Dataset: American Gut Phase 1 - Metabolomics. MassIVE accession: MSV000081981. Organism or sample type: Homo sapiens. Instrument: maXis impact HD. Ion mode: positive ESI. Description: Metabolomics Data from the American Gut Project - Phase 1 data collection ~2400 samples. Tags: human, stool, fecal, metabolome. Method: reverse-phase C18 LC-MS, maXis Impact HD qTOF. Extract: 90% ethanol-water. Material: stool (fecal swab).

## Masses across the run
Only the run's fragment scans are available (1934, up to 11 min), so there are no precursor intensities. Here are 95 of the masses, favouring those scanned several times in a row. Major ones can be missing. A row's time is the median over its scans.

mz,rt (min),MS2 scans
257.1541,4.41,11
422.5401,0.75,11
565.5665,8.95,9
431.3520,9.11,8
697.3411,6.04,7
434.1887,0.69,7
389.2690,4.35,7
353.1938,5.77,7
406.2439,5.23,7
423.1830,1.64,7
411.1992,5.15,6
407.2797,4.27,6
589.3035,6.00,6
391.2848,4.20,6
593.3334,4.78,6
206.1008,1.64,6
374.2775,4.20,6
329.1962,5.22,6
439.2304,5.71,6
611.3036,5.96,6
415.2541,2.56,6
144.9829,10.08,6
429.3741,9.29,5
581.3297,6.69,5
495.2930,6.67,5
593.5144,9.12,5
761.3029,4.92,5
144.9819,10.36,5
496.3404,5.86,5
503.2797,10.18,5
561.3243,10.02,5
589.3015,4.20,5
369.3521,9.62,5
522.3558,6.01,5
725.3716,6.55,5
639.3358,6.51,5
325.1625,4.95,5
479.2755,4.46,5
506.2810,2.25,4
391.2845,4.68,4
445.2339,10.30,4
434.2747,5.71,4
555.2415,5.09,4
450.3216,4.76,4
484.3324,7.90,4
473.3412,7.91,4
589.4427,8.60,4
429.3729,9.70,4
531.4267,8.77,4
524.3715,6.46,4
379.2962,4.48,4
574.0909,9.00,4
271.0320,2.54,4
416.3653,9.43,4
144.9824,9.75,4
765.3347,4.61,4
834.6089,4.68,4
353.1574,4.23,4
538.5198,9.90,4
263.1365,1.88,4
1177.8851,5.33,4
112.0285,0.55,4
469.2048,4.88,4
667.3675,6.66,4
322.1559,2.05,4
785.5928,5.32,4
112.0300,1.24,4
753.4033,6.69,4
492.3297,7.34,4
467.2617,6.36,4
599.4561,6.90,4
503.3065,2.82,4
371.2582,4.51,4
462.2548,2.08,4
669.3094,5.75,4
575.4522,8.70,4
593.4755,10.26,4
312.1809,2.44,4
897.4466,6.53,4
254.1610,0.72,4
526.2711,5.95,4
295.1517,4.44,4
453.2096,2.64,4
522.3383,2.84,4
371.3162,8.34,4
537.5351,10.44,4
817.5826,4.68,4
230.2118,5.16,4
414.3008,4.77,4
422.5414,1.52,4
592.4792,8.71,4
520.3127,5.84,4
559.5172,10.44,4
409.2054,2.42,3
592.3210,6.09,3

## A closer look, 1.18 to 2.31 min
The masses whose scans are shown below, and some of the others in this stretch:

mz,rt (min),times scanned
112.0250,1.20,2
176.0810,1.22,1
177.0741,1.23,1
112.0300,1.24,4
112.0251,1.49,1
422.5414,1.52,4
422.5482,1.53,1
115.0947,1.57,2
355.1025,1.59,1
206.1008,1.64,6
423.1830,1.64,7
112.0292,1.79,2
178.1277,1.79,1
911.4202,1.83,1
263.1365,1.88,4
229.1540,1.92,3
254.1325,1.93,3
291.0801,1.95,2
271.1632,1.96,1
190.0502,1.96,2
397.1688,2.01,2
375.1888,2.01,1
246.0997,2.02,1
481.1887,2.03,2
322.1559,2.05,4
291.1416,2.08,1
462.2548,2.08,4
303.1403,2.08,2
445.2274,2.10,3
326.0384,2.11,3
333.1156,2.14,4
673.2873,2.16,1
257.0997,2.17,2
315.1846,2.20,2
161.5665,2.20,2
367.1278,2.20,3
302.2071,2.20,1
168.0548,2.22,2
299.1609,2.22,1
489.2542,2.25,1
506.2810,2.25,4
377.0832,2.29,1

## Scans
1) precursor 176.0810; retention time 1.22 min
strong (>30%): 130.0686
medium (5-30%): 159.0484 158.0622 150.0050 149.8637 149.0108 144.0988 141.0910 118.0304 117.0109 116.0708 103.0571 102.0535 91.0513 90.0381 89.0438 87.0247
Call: By mass alone: 141.0910 C8H13O2+, 116.0708 C5H10NO2+. No confident formula. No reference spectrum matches.

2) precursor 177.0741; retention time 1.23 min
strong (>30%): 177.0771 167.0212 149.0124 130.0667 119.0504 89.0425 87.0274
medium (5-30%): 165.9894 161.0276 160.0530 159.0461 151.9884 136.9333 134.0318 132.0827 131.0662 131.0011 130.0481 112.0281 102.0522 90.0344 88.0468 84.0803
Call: By mass alone: 84.0803 C5H10N+. No confident formula. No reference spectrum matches.

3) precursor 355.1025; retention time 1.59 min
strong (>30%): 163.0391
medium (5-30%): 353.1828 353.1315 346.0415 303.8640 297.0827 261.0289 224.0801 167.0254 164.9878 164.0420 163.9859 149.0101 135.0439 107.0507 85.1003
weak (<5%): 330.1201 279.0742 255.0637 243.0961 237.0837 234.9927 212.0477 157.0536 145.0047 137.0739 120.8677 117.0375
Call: Ion C16H19O9+, likely [M+H]+ of C16H18O9; structure open. Class: Cinnamic acids and derivatives.
Annotated peaks:
  85.1003 C6H13+
  135.0439 C8H7O2+
  163.0391 C9H7O3+ (loss of C7H12O6)

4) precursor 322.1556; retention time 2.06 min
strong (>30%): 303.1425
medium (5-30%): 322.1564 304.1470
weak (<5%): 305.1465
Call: Tentative composition C19H20N3O2+. A better scan would help confirm this.

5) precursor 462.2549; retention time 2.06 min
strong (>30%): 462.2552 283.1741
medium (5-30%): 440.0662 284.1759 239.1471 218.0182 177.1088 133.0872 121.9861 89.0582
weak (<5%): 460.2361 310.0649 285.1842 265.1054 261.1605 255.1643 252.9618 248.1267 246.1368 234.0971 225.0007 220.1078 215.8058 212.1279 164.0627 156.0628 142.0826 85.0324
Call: The ion is C18H40NO12+. A better scan would help confirm this.

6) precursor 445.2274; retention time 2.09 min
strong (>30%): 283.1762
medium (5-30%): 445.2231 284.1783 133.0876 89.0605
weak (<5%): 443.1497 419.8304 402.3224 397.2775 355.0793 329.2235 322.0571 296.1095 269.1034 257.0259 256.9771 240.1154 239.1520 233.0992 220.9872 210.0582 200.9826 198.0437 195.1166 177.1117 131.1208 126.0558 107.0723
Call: The ion is C18H37O12+. Another ion of the same compound would help confirm this.
Annotated peaks:
  89.0605 C4H9O2+
  195.1166 C15H15+
  283.1762 C12H27O7+ (loss of C6H10O5)
  445.2231 C18H37O12+ precursor

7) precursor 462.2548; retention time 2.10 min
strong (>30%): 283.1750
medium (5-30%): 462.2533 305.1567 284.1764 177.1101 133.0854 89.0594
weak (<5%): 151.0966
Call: Ion C18H40NO12+, likely [M+NH4]+ of C18H36O12; structure open. Class: Organooxygen compounds.
Possible structures for C18H36O12 [M+NH4]+ (probability):
  OCCOCCOCCOCCOCCOCCOC1OC(CO)C(O)C(O)C1O (in silico) (0.20)
  none of these (0.80)
Annotated peaks:
  89.0594 C4H9O2+
  283.1750 C12H27O7+ (loss of C6H13NO5)
  462.2533 C18H40NO12+ precursor

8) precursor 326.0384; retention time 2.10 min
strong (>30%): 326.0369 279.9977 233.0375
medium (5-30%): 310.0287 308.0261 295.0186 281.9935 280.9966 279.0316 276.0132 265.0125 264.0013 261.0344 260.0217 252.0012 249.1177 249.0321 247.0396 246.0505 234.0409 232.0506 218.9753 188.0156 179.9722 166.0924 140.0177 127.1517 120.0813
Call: Tentative composition C11H12N5O3S2+.

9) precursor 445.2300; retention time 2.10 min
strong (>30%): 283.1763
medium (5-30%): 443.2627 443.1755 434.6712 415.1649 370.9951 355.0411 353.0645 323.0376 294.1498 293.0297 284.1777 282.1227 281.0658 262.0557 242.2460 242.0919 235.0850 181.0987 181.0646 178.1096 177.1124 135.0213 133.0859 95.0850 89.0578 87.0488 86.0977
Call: Elutes with scan 7, and the two masses fit one molecule, C18H36O12, as [M+NH4]+ there and [M+H]+ here. Without that clue: Neutral losses: C6H10O5 to 283.1763. No confident formula. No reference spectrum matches.

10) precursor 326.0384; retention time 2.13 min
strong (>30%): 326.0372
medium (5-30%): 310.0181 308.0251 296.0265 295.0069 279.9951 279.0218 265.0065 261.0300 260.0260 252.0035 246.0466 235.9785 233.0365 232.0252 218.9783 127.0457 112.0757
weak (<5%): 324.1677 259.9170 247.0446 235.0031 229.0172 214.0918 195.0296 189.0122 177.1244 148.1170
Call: Tentative composition C11H12N5O3S2+. A better scan would help confirm this.

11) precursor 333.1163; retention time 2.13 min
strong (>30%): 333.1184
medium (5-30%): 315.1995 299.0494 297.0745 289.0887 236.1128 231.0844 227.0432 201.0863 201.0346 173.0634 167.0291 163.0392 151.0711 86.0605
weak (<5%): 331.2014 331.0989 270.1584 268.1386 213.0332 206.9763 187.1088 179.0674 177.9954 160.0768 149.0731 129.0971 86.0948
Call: By mass alone: 86.0605 C4H8NO+. No confident formula. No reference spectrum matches.

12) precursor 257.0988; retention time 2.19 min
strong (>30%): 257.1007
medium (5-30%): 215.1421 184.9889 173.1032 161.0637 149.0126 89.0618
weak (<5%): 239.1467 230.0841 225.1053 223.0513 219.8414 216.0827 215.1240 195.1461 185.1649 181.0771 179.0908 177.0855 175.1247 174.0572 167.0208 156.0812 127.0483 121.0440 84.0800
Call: By mass alone: 173.1032 C6H13N4O2+. No confident formula. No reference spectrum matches.

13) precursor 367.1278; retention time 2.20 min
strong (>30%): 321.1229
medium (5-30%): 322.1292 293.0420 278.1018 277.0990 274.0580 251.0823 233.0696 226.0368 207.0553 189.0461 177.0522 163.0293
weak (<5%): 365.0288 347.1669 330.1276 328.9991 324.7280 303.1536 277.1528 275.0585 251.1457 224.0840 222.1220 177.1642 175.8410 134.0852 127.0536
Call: Tentative composition C20H19N2O5+. A better scan would help confirm this.
Annotated peaks:
  127.0536 C10H7+
  207.0553 C13H7N2O+ (loss of C7H12O4)
  251.0823 C15H11N2O2+ (loss of C5H8O3)
  278.1018 C14H16NO5+ (loss of C6H3N)
  321.1229 C19H17N2O3+ (loss of CH2O2)

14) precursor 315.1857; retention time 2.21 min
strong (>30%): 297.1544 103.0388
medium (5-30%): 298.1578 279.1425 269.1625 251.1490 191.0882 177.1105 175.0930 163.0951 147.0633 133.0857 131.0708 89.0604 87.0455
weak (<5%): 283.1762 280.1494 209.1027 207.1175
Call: Reads as magnesium adduct ion (MgC15H31O3S+).

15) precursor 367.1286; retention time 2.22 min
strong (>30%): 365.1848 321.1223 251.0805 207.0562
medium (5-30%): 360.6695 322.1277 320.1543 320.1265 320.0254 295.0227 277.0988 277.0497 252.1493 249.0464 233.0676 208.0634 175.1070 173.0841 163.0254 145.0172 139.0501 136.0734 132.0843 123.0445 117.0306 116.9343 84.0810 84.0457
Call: Tentative composition C20H19N2O5+.

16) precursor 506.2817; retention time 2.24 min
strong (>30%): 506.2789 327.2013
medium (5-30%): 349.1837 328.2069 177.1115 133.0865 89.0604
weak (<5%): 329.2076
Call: Ion C20H44NO13+, likely [M+NH4]+ of C20H40O13; structure open. Class: Organooxygen compounds.
Possible structures for C20H40O13 [M+NH4]+ (probability):
  OCCOCCOCCOCCOCCOCCOCCOC1OC(CO)C(O)C(O)C1O (in silico) (0.20)
  none of these (0.80)
Annotated peaks:
  89.0604 C4H9O2+
  177.1115 C8H17O4+
  327.2013 C14H31O8+ (loss of C6H13NO5)

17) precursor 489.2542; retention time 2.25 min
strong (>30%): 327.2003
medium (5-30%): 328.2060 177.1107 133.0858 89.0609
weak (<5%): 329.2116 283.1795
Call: Comes out with scan 16, and the two masses fit one molecule, C20H40O13, as [M+NH4]+ there and [M+H]+ here. That would make the ion C20H41O13+.
Annotated peaks:
  327.2003 C14H31O8+ (loss of C6H10O5)

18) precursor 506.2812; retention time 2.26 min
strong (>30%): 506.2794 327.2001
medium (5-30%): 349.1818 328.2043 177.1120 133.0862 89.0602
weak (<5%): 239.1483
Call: Ion C20H44NO13+, likely [M+NH4]+ of C20H40O13; structure open.

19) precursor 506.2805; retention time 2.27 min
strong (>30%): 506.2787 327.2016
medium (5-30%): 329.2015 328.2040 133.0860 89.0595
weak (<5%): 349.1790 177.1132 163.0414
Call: Ion C20H44NO13+, likely [M+NH4]+ of C20H40O13; structure open. Class: Organooxygen compounds.
Possible structures for C20H40O13 [M+NH4]+ (probability):
  OCCOCCOCCOCCOCCOCCOCCOC1OC(CO)C(O)C(O)C1O (in silico) (0.20)
  none of these (0.80)
Annotated peaks:
  89.0595 C4H9O2+
  177.1132 C8H17O4+
  327.2016 C14H31O8+ (loss of C6H13NO5)
  506.2787 C20H44NO13+ precursor

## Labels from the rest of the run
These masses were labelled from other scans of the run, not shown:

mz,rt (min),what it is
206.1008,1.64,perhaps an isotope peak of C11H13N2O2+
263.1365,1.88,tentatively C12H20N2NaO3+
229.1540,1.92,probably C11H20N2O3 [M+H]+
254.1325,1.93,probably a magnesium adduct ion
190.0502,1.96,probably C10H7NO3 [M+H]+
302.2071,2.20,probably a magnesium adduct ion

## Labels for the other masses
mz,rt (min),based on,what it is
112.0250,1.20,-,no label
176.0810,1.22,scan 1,no label
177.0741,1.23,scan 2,no label
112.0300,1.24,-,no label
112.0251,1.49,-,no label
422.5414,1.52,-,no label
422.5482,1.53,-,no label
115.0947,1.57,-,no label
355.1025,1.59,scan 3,probably C16H18O9 [M+H]+
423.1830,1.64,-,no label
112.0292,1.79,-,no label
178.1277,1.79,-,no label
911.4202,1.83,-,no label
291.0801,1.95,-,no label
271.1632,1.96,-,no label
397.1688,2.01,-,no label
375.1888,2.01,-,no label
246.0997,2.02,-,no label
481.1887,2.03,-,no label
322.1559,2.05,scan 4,tentatively C19H20N3O2+
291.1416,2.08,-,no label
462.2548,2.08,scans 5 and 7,"probably C18H36O12 [M+NH4]+, in a PEG-type series, so probably a contaminant"
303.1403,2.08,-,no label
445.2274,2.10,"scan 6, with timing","probably [M+H]+ of the molecule that gives 462.2548 (C18H36O12), in a PEG-type series, so probably a contaminant"
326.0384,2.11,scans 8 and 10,tentatively C11H12N5O3S2+
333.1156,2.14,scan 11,no label
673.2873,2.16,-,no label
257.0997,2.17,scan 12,no label
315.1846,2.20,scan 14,"probably a magnesium adduct ion, in a PEG-type series, so probably a contaminant"
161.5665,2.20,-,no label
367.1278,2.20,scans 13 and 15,tentatively C20H19N2O5+
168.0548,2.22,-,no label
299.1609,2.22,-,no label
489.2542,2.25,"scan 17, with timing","probably [M+H]+ of the molecule that gives 506.2810 (C20H40O13), in a PEG-type series, so probably a contaminant"
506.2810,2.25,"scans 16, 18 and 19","probably C20H40O13 [M+NH4]+, in a PEG-type series, so probably a contaminant"
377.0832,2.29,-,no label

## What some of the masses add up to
- At 2.08 min, 2 masses probably come from one molecule, C18H36O12, in a PEG-type series, so probably a contaminant: 462.2548 [M+NH4]+ and 445.2274 [M+H]+.
- At 2.25 min, 2 masses probably come from one molecule, C20H40O13, in a PEG-type series, so probably a contaminant: 506.2810 [M+NH4]+ and 489.2542 [M+H]+.